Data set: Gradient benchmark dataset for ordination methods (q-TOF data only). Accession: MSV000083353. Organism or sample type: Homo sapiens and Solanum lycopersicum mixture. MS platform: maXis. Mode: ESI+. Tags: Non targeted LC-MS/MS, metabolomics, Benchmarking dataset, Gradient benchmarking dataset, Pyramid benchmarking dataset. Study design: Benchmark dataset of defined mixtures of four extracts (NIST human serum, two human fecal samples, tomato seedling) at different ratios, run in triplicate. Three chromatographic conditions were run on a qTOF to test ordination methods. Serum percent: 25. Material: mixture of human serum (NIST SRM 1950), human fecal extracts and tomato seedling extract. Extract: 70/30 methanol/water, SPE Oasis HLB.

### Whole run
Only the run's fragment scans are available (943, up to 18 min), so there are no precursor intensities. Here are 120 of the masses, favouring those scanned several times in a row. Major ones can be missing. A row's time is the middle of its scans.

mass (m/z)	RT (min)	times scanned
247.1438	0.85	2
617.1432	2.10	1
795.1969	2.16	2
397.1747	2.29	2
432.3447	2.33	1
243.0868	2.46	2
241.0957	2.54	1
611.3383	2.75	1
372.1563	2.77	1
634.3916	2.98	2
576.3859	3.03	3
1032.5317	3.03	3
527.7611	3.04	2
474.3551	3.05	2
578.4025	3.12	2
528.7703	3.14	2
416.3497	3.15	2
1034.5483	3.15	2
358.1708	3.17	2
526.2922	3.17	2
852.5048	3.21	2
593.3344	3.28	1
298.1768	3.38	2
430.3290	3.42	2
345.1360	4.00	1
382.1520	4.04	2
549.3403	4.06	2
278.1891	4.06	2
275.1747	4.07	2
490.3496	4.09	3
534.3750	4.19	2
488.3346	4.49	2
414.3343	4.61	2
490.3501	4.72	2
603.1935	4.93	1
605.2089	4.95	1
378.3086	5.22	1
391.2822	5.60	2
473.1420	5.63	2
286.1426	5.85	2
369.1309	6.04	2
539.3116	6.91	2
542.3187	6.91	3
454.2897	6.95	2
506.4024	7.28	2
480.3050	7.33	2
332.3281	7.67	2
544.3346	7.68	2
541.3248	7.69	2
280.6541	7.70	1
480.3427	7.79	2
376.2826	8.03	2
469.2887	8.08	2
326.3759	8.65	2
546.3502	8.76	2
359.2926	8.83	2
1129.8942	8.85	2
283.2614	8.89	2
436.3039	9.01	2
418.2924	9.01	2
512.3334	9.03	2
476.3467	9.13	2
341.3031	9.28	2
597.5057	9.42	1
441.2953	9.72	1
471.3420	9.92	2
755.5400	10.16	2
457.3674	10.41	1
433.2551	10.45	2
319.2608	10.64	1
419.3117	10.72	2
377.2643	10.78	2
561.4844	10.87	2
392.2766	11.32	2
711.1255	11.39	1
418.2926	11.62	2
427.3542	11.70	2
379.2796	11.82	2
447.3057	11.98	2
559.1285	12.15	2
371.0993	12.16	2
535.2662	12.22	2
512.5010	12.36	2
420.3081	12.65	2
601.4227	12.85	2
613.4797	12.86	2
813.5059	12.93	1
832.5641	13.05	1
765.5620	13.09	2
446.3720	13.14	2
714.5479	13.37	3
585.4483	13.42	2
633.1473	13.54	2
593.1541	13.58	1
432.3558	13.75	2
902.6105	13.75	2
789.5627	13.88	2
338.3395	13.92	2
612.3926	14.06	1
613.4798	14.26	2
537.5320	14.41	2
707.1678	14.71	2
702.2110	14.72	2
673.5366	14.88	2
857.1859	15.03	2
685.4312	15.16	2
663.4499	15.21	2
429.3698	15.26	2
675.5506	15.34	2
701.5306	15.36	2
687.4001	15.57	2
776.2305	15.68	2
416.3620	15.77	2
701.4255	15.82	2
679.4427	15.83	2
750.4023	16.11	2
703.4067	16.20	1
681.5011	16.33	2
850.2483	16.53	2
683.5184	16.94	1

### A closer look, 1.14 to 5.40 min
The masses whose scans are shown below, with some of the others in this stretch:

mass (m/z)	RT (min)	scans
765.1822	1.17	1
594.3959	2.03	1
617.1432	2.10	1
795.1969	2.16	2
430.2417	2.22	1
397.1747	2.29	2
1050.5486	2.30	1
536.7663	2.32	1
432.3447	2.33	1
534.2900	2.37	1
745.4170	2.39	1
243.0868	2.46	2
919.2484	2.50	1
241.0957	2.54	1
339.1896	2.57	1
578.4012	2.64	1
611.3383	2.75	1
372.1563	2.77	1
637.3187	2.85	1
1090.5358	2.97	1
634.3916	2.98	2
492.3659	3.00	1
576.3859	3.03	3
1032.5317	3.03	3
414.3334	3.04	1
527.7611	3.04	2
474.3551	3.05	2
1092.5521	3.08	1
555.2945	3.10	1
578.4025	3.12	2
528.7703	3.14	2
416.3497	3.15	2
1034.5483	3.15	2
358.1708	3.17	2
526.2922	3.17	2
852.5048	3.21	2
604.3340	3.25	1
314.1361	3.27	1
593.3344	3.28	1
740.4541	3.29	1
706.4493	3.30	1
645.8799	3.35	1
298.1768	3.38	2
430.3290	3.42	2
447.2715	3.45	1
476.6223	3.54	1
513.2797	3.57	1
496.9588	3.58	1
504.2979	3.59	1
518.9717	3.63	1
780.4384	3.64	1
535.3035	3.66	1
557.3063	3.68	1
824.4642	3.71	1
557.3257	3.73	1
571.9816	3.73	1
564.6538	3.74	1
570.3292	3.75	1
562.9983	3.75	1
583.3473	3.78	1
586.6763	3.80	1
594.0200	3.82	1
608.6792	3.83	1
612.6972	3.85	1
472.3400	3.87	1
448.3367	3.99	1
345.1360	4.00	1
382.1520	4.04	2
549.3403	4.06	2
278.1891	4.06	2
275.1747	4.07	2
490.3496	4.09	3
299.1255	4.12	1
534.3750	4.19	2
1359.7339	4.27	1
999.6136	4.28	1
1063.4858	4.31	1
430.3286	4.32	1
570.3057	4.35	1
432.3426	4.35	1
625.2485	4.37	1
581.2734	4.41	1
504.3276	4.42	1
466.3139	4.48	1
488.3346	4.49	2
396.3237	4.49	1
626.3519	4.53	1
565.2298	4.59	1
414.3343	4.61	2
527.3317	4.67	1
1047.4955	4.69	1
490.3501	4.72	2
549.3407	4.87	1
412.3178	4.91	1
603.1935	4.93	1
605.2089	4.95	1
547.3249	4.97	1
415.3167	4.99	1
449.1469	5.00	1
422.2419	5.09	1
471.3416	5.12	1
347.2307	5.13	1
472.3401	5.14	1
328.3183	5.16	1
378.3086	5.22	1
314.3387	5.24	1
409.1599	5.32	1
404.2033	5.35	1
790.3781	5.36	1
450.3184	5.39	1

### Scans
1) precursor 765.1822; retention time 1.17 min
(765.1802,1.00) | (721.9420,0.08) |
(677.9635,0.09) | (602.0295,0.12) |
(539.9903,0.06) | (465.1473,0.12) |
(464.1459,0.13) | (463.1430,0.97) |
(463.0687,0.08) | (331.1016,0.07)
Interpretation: [M+Na]+ of C32H38O20; probably quercetin 3-(2G-xylosylrutinoside), CC1OC(OCC2OC(Oc3c(-c4ccc(O)c(O)c4)oc4cc(O)cc(O)c4c3=O)C(OC3OCC(O)C(O)C3O)C(O)C2O)C(O)C(O)C1O or a near isomer. Likely class: Flavonoids. This scan alone may not settle the call.
Chance of each structure for C32H38O20 [M+Na]+:
- quercetin 3-(2G-xylosylrutinoside), CC1OC(OCC2OC(Oc3c(-c4ccc(O)c(O)c4)oc4cc(O)cc(O)c4c3=O)C(OC3OCC(O)C(O)C3O)C(O)C2O)C(O)C(O)C1O (0.06)
- CC1OC(OCC2OC(Oc3c(-c4ccc(O)c(O)c4)oc4cc(O)cc(O)c4c3=O)C(OC3OCC(O)(CO)C3O)C(O)C2O)C(O)C(O)C1O (0.05)
- Helicianeoide B, CC1OC(Oc2c(-c3ccc(O)c(O)c3)oc3cc(O)cc(O)c3c2=O)C(OC2OC(COC3OCC(O)C(O)C3O)C(O)C(O)C2O)C(O)C1O (0.03)
- not listed (0.86)
Peak assignments:
- 331.1016 C14H19O9+
- 765.1802 C32H38NaO20+ (precursor)

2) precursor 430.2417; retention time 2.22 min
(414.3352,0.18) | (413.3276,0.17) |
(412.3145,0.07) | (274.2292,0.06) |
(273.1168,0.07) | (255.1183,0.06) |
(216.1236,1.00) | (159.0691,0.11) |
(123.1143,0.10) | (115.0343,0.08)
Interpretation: Ion formula probably C21H36NO8+.
Peak assignments:
- 216.1236 C10H18NO4+

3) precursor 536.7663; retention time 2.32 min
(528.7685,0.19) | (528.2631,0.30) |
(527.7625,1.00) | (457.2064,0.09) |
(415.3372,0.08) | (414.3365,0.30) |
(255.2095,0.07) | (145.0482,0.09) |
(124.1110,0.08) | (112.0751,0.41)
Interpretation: By mass alone: 124.1110 C8H14N+. No formula scored well. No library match.

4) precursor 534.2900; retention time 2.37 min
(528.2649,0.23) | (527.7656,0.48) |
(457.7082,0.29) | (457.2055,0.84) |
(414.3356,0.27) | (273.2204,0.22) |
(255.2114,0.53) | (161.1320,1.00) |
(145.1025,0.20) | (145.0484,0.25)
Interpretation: By mass alone: 161.1320 C12H17+. No formula scored well. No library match.

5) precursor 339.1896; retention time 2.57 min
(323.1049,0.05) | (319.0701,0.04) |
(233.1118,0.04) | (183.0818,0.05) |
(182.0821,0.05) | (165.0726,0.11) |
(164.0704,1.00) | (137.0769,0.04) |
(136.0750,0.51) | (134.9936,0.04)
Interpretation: Ion formula probably C17H27N2O5+. Another ion of the same compound would help confirm this.
Peak assignments:
- 136.0750 C8H10NO+
- 164.0704 C9H10NO2+
- 233.1118 C9H17N2O5+

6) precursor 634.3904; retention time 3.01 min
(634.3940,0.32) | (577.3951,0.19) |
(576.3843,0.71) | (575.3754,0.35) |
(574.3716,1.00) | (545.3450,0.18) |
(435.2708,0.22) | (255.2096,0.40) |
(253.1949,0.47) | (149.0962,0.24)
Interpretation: Likely formula C35H55NO9 ([M+H]+, ion C35H56NO9+).
Chance of each structure for C35H55NO9 [M+H]+:
- CC(=O)OC1CC(C)CNC12OC1CC3C4CC=C5CC(OC6OC(CO)C(O)C(O)C6O)CCC5(C)C4CCC3(C)C1C2C (in silico) (0.15)
- not listed (0.85)
Peak assignments:
- 149.0962 C10H13O+
- 253.1949 C19H25+
- 255.2096 C19H27+
- 435.2708 C25H39O6+
- 545.3450 C32H49O7+ (C3H7NO2 lost)
- 574.3716 C33H52NO7+ (C2H4O2 lost)
- 577.3951 C33H55NO7+•
- 634.3940 C35H56NO9+ (precursor)

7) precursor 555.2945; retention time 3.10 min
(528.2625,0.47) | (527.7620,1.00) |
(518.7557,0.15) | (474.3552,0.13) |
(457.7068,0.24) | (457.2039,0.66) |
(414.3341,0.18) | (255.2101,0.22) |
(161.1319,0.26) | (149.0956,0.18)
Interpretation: By mass alone: 161.1319 C12H17+. No formula scored well. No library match.

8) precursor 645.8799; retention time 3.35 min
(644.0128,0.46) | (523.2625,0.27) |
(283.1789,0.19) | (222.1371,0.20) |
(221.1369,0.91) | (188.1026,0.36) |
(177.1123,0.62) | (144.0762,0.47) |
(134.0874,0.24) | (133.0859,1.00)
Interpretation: By mass alone: 144.0762 C5H10N3O2+, 133.0859 C6H13O3+. Commonly read as 133.0859 (polyethylene glycol unit), though other structures fit. No formula scored well. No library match.

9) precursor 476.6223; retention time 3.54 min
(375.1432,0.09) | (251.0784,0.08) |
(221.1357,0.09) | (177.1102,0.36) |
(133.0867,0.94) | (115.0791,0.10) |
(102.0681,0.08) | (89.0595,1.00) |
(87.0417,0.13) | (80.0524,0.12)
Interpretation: By mass alone: 133.0867 C6H13O3+, 89.0595 C4H9O2+. Commonly read as 133.0867 (polyethylene glycol unit), 89.0595 (polyethylene glycol unit), though other structures fit. No formula scored well. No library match.

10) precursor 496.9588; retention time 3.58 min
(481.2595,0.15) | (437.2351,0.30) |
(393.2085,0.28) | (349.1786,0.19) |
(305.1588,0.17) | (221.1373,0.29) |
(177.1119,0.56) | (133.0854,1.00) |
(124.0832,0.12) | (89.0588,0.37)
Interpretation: By mass alone: 89.0588 C4H9O2+. Commonly read as 89.0588 (polyethylene glycol unit), though other structures fit. No formula scored well. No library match.

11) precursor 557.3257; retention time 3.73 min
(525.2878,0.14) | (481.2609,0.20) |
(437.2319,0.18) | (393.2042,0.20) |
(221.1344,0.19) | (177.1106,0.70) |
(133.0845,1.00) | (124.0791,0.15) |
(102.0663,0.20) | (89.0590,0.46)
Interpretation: By mass alone: 89.0590 C4H9O2+. Commonly read as 89.0590 (polyethylene glycol unit), though other structures fit. No formula scored well. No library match.

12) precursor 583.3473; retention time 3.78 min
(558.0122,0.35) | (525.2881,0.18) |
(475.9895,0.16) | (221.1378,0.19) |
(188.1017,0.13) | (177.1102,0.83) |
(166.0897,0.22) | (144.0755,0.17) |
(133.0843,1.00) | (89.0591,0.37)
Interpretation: By mass alone: 144.0755 C5H10N3O2+, 89.0591 C4H9O2+. Commonly read as 89.0591 (polyethylene glycol unit), though other structures fit. No formula scored well. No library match.

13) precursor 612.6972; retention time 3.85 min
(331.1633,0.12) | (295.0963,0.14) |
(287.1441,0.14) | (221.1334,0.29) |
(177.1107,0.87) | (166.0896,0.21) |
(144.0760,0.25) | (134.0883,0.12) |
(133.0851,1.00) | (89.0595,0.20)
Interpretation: By mass alone: 144.0760 C5H10N3O2+, 89.0595 C4H9O2+. Commonly read as 89.0595 (polyethylene glycol unit), though other structures fit. No formula scored well. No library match.

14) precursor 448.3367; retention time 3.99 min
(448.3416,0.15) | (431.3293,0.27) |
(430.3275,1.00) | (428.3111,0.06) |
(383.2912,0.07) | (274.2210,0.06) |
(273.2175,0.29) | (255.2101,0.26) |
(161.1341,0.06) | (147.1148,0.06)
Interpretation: Ion formula probably C27H46NO4+. This scan alone may not settle the call.

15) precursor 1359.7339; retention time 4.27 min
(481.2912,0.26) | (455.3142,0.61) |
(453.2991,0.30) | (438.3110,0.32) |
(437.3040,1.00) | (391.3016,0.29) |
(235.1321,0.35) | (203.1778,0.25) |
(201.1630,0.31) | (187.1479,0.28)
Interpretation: [M+H]+ of C72H110O24; probably Coreanoside F1, CC1CCC2(C(=O)OC3OC(CO)C(O)C(O)C3O)CCC3(C)C(=CCC4C5(C)CC(O)C(O)C(C)(C(=O)OC6C(O)CC7(C)C(CCC8(C)C7CC=C7C9C(C(=O)OC%10OC(CO)C(O)C(O)C%10O)(CCC(C)C9(C)O)CCC78C)C6(CO)C(=O)O)C5CCC43C)C2C1(C)O or a near isomer.
Chance of each structure for C72H110O24 [M+H]+:
- Coreanoside F1, CC1CCC2(C(=O)OC3OC(CO)C(O)C(O)C3O)CCC3(C)C(=CCC4C5(C)CC(O)C(O)C(C)(C(=O)OC6C(O)CC7(C)C(CCC8(C)C7CC=C7C9C(C(=O)OC%10OC(CO)C(O)C(O)C%10O)(CCC(C)C9(C)O)CCC78C)C6(CO)C(=O)O)C5CCC43C)C2C1(C)O (0.26)
- CC1(C)CCC2(C(=O)OC3OC(CO)C(O)C(O)C3O)CCC3(C)C(=CCC4C5(C)CC(O)C(O)C(C)(C(=O)OC6C(O)CC7(C)C(CCC8(C)C7CC=C7C9C(O)C(C)(C)CCC9(C(=O)OC9OC(CO)C(O)C(O)C9O)CCC78C)C6(CO)C(=O)O)C5CCC43C)C2C1O (0.07)
- not listed (0.67)
Peak assignments:
- 187.1479 C14H19+
- 201.1630 C15H21+
- 203.1778 C15H23+
- 235.1321 C14H19O3+
- 437.3040 C29H41O3+
- 438.3110 C29H42O3+•
- 453.2991 C29H41O4+
- 455.3142 C29H43O4+
- 481.2912 C30H41O5+

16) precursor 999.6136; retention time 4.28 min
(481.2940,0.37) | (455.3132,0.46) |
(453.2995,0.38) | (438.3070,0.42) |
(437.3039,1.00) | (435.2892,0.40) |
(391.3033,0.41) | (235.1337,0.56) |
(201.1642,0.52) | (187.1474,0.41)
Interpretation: No formula scored well. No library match.

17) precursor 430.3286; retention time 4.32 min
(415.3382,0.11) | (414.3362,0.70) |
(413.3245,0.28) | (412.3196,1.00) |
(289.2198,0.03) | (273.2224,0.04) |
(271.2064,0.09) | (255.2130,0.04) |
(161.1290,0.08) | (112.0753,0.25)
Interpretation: Likely formula C27H43NO3 ([M+H]+, ion C27H44NO3+). Likely class: Steroids and steroid derivatives. This scan alone may not settle the call.
Chance of each structure for C27H43NO3 [M+H]+:
- CC1CNC2C(C)C3C(CC4C5CCC6CC(=O)CCC6(C)C5CCC43C)OC2(O)C1 (in silico) (0.09)
- CC1CNC2C(C)C3CCC4C5CCC6CC(O)CCC6(C)C5CC4(C)C3OC23OC13 (0.03)
- CC1CNC2(OC3CC4C5CCC6CC(=O)CCC6(C)C5CCC4(C)C3C2C)C(O)C1 (in silico) (0.03)
- not listed (0.85)
Peak assignments:
- 112.0753 C6H10NO+
- 271.2064 C19H27O+
- 273.2224 C19H29O+
- 412.3196 C27H42NO2+ (H2O lost)

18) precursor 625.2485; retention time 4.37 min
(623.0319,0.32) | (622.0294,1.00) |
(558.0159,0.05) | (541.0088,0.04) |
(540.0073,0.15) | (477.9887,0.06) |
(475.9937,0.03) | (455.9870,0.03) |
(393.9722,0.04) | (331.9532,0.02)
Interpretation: Ion formula probably C36H37N2O8+. Much of the strong signal is not assigned to this ion.

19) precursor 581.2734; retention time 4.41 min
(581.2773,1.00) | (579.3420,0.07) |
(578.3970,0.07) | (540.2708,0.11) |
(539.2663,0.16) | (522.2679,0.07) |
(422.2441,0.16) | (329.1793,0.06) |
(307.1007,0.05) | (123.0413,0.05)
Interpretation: Precursor loses C2H2O to 539.2663. No formula scored well. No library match.

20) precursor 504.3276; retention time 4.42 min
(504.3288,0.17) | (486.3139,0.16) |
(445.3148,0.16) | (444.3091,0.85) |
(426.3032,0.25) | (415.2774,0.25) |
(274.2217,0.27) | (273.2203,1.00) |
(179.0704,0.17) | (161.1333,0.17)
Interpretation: Precursor loses C2H4O2 to 444.3091. No formula scored well. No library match.

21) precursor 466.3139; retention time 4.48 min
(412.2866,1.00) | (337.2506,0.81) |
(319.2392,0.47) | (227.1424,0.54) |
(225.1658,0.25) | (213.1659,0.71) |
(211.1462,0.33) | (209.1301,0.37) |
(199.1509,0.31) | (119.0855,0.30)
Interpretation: Composition C26H44NO6+; not identified further. Another ion of the same compound would help confirm this.

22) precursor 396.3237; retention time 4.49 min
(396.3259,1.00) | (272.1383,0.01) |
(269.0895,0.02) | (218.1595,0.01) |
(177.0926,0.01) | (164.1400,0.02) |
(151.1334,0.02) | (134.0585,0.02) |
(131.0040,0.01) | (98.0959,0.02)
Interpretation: Composition C27H42NO+; not identified further. This scan alone may not settle the call.

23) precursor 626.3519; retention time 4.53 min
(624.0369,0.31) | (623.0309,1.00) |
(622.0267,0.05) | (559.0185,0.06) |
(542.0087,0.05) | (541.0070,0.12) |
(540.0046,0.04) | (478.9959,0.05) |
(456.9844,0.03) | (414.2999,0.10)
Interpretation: Composition C32H52NO11+; not identified further. Much of the strong signal is not assigned to this ion.

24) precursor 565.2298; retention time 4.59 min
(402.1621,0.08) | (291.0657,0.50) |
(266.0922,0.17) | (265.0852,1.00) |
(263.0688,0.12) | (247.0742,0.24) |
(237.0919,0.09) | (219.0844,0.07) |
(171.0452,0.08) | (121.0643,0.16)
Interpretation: [M+H]+ of C34H32N2O6; a weak lead is O=C(C=Cc1ccc2c(c1)C(C(=O)NCCc1ccc(O)cc1)C(c1ccc(O)cc1)O2)NCCc1ccc(O)cc1 or something close to it. Likely class: 2-arylbenzofuran flavonoids.
Chance of each structure for C34H32N2O6 [M+H]+:
- O=C(C=Cc1ccc2c(c1)C(C(=O)NCCc1ccc(O)cc1)C(c1ccc(O)cc1)O2)NCCc1ccc(O)cc1 (0.49)
- not listed (0.51)
Peak assignments:
- 121.0643 C8H9O+
- 237.0919 C16H13O2+
- 247.0742 C17H11O2+
- 263.0688 C17H11O3+
- 265.0852 C17H13O3+
- 266.0922 C17H14O3+•
- 291.0657 C18H11O4+

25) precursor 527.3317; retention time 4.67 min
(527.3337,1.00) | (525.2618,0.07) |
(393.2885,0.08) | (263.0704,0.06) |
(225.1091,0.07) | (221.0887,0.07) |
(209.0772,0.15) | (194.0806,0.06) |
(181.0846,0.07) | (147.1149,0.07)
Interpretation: Ion formula probably C30H48NaO6+.

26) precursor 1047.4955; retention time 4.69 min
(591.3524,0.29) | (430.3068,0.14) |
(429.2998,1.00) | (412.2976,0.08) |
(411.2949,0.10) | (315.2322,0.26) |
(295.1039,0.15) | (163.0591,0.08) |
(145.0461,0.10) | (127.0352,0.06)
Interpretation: Likely formula C50H78O23 ([M+H]+, ion C50H79O23+). Likely class: Steroids and steroid derivatives.
Peak assignments:
- 163.0591 C6H11O5+
- 315.2322 C21H31O2+
- 411.2949 C20H43O8+
- 429.2998 C27H41O4+
- 430.3068 C27H42O4+•
- 591.3524 C33H51O9+

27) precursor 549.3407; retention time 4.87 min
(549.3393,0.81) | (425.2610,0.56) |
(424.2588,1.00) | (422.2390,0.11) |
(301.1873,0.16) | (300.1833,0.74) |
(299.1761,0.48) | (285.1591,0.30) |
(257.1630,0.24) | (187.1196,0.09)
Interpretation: Ion formula probably C32H45N4O4+.
Peak assignments:
- 257.1630 C16H21N2O+
- 285.1591 C17H21N2O2+
- 299.1761 C18H23N2O2+
- 300.1833 C18H24N2O2+•
- 424.2588 C25H34N3O3+
- 549.3393 C32H45N4O4+ (precursor)

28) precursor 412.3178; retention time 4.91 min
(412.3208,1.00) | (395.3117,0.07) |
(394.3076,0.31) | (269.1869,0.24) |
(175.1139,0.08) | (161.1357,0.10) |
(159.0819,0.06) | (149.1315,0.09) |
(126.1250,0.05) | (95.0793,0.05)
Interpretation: Composition C27H42NO2+; not identified further. This scan alone may not settle the call.

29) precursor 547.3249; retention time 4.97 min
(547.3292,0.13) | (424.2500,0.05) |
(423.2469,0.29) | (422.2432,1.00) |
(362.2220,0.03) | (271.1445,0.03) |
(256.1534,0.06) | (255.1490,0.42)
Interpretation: Likely formula C32H42N4O4 ([M+H]+, ion C32H43N4O4+).
Peak assignments:
- 255.1490 C16H19N2O+
- 422.2432 C25H32N3O3+
- 547.3292 C32H43N4O4+ (precursor)

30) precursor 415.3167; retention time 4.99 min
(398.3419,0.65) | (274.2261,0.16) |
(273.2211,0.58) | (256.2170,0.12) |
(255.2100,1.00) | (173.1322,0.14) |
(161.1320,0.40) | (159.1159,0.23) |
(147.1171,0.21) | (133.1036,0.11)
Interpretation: Composition C27H43O3+; not identified further. This scan alone may not settle the call.
Peak assignments:
- 147.1171 C11H15+
- 159.1159 C12H15+
- 161.1320 C12H17+
- 173.1322 C13H17+
- 255.2100 C19H27+
- 256.2170 C19H28+•
- 273.2211 C19H29O+

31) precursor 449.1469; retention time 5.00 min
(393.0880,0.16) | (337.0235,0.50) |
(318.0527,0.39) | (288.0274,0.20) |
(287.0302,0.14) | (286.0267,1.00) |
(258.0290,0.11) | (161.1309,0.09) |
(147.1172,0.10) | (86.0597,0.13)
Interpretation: Likely formula C22H25ClN2O6 ([M+H]+, ion C22H26ClN2O6+). This scan alone may not settle the call.
Chance of each structure for C22H25ClN2O6 [M+H]+:
- CCOC(=O)c1c(COCCNC(C)=O)nc(C)c(C(=O)OC)c1-c1ccccc1Cl (in silico) (0.18)
- not listed (0.82)
Peak assignments:
- 86.0597 C4H8NO+
- 147.1172 C11H15+
- 258.0290 C11H11ClO5+•
- 286.0267 C15H9ClNO3+
- 288.0274 C11H11ClNO6+
- 318.0527 C16H13ClNO4+
- 337.0235 C14H10ClN2O6+

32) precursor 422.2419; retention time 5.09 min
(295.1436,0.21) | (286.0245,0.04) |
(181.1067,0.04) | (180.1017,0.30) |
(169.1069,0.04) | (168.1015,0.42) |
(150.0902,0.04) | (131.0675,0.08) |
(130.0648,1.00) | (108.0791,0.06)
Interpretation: Ion formula probably C25H32N3O3+.
Peak assignments:
- 130.0648 C9H8N+
- 168.1015 C9H14NO2+
- 180.1017 C10H14NO2+
- 295.1436 C18H19N2O2+

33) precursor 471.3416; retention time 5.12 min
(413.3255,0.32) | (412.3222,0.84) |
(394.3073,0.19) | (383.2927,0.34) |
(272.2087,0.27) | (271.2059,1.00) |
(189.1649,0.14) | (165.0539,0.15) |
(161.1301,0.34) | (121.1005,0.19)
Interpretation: Ion formula probably C30H47O4+.

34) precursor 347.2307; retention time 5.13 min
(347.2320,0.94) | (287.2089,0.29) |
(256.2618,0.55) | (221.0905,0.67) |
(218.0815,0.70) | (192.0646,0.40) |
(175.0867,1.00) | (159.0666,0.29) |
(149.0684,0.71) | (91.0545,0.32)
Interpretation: Likely formula C20H30N2O3 ([M+H]+, ion C20H31N2O3+).
Peak assignments:
- 91.0545 C7H7+
- 159.0666 C10H9NO+•
- 175.0867 C10H11N2O+
- 192.0646 C10H10NO3+
- 218.0815 C12H12NO3+
- 221.0905 C11H13N2O3+
- 347.2320 C20H31N2O3+ (precursor)

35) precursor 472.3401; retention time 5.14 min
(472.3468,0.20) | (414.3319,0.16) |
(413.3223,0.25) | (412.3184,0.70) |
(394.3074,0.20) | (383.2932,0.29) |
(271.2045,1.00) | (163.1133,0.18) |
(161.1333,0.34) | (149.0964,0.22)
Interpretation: Ion formula probably C29H46NO4+. This scan alone may not settle the call.
Peak assignments:
- 149.0964 C10H13O+
- 271.2045 C19H27O+
- 383.2932 C26H39O2+ (C3H7NO2 lost)
- 412.3184 C27H42NO2+ (C2H4O2 lost)
- 472.3468 C29H46NO4+ (precursor)

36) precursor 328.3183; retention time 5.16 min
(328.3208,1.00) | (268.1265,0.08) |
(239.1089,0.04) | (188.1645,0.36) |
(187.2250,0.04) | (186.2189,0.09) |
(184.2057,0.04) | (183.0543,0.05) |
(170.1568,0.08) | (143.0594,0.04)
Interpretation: Composition C20H42NO2+; not identified further.

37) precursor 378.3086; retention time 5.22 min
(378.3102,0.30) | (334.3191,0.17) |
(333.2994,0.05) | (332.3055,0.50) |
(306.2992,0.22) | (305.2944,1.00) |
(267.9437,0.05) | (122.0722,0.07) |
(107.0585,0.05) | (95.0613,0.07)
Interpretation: Likely formula C22H39N3O2 ([M+H]+, ion C22H40N3O2+). Likely class: Carboxylic acids and derivatives. This scan alone may not settle the call.
Chance of each structure for C22H39N3O2 [M+H]+:
- CCCCCCCCCCCCCCCC1NC(C(=O)O)Cc2[nH]cnc21 (in silico) (0.16)
- not listed (0.84)
Peak assignments:
- 305.2944 C20H37N2+ (C2H3NO2 lost)
- 332.3055 C21H38N3+ (CH2O2 lost)
- 334.3191 C21H40N3+ (CO2 lost)
- 378.3102 C22H40N3O2+ (precursor)

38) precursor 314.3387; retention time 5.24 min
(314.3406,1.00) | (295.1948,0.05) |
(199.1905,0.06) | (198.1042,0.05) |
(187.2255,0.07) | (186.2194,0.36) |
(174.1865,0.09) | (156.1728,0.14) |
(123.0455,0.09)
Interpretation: Ion formula probably C20H44NO+. This scan alone may not settle the call.

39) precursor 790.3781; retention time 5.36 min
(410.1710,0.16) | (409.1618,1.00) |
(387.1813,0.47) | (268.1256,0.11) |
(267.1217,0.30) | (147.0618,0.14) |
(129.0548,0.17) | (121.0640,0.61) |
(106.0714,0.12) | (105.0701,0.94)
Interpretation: Ion formula probably C44H56NO12+. Another ion of the same compound would help confirm this.
Peak assignments:
- 105.0701 C8H9+
- 121.0640 C8H9O+
- 129.0548 C6H9O3+
- 267.1217 C14H19O5+
- 387.1813 C22H27O6+
- 409.1618 C24H25O6+
- 410.1710 C24H26O6+•

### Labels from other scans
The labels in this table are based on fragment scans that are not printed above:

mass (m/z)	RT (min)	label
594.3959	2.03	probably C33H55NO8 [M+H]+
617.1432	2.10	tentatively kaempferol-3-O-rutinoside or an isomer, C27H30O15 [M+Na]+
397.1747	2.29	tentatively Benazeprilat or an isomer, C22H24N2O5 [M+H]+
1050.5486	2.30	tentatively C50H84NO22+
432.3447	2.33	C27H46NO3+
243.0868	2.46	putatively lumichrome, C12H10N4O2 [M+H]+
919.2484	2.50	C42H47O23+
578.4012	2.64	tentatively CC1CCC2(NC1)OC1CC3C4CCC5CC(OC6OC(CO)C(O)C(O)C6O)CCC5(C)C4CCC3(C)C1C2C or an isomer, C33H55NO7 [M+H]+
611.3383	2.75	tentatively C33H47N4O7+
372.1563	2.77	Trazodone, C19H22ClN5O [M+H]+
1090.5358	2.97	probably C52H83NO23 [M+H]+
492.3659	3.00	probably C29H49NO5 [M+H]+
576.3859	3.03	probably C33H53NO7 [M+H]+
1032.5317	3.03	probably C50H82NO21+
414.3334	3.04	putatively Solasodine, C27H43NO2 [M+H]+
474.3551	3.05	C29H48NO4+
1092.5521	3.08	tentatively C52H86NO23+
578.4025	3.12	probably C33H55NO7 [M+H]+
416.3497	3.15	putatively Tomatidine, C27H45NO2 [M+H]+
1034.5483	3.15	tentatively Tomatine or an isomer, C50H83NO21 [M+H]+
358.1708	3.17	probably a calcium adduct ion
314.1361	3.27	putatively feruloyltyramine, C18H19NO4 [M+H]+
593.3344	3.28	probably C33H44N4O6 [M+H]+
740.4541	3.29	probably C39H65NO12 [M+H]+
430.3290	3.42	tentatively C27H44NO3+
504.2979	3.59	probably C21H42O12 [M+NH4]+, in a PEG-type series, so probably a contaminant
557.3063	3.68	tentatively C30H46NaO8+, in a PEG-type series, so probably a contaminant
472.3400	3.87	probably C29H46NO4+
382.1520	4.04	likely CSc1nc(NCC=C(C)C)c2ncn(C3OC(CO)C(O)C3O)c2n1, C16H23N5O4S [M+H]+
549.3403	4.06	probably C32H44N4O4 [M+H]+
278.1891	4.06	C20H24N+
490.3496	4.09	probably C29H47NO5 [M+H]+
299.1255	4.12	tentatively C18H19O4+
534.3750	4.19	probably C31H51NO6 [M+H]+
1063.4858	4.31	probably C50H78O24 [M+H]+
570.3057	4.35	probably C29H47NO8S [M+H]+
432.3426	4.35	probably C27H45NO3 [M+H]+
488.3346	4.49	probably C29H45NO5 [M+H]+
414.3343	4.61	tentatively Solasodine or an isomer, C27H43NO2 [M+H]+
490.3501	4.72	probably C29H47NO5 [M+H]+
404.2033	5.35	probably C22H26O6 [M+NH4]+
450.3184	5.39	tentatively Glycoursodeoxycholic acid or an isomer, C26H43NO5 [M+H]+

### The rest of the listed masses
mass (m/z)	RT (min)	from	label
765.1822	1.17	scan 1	likely quercetin 3-(2G-xylosylrutinoside) or an isomer, C32H38O20 [M+Na]+
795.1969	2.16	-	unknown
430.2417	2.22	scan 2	tentatively C21H36NO8+
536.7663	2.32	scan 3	unknown
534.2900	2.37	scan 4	unknown
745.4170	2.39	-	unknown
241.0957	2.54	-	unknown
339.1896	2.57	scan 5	tentatively C17H27N2O5+
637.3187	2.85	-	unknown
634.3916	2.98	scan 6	probably C35H55NO9 [M+H]+
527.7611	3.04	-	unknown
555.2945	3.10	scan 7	unknown
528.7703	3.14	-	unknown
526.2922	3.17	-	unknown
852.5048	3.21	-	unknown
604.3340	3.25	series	probably an ethoxylated polymer, in a series 44.026 Da apart in neutral mass
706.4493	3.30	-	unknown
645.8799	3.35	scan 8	unknown
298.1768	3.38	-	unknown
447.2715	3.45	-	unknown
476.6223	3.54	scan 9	unknown
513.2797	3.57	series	probably an ethoxylated polymer, in a series 44.026 Da apart in neutral mass
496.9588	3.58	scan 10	unknown
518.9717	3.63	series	probably an ethoxylated polymer, in a series 44.026 Da apart in neutral mass
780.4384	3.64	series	probably an ethoxylated polymer, in a series 44.026 Da apart in neutral mass
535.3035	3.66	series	probably an ethoxylated polymer, in a series 44.026 Da apart in neutral mass
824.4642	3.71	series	probably an ethoxylated polymer, in a series 44.026 Da apart in neutral mass
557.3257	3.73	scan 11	unknown
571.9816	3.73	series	probably an ethoxylated polymer, in a series 44.026 Da apart in neutral mass
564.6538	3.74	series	probably an ethoxylated polymer, in a series 44.026 Da apart in neutral mass
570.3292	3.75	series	probably an ethoxylated polymer, in a series 44.026 Da apart in neutral mass
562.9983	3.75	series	probably an ethoxylated polymer, in a series 44.026 Da apart in neutral mass
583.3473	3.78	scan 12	unknown
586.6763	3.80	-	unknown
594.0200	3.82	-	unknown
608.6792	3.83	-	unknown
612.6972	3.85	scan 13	unknown
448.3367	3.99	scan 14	tentatively C27H46NO4+
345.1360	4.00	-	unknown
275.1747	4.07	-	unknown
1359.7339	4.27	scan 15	likely Coreanoside F1 or an isomer, C72H110O24 [M+H]+
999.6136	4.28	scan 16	unknown
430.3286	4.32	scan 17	probably C27H43NO3 [M+H]+
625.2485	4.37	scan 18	tentatively C36H37N2O8+ (the spectrum may be mixed)
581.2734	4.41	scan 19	unknown
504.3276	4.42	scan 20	unknown
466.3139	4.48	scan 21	probably C26H44NO6+
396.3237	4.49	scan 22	probably C27H42NO+
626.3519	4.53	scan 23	probably C32H52NO11+ (the spectrum may be mixed)
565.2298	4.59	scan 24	tentatively O=C(C=Cc1ccc2c(c1)C(C(=O)NCCc1ccc(O)cc1)C(c1ccc(O)cc1)O2)NCCc1ccc(O)cc1 or an isomer, C34H32N2O6 [M+H]+
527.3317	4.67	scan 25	tentatively C30H48NaO6+
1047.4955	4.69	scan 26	probably C50H78O23 [M+H]+
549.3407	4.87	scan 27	tentatively C32H45N4O4+
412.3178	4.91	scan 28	probably C27H42NO2+
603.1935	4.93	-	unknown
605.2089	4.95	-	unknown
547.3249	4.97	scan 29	probably C32H42N4O4 [M+H]+
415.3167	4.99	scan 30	probably C27H43O3+
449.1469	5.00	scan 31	probably C22H25ClN2O6 [M+H]+
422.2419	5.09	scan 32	tentatively C25H32N3O3+
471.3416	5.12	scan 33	tentatively C30H47O4+
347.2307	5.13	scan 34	probably C20H30N2O3 [M+H]+
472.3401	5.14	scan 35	tentatively C29H46NO4+
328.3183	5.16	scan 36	probably C20H42NO2+
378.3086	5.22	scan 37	probably C22H39N3O2 [M+H]+
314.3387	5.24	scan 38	tentatively C20H44NO+
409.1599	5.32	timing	probably [M+Na]+ of the molecule that gives 404.2033 (C22H26O6)
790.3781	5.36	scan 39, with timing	probably [2M+NH4]+ of the molecule that gives 404.2033 (C22H26O6)

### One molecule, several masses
- At 5.35 min, 3 masses probably come from one molecule, C22H26O6: 404.2033 [M+NH4]+, 409.1599 [M+Na]+ and 790.3781 [2M+NH4]+.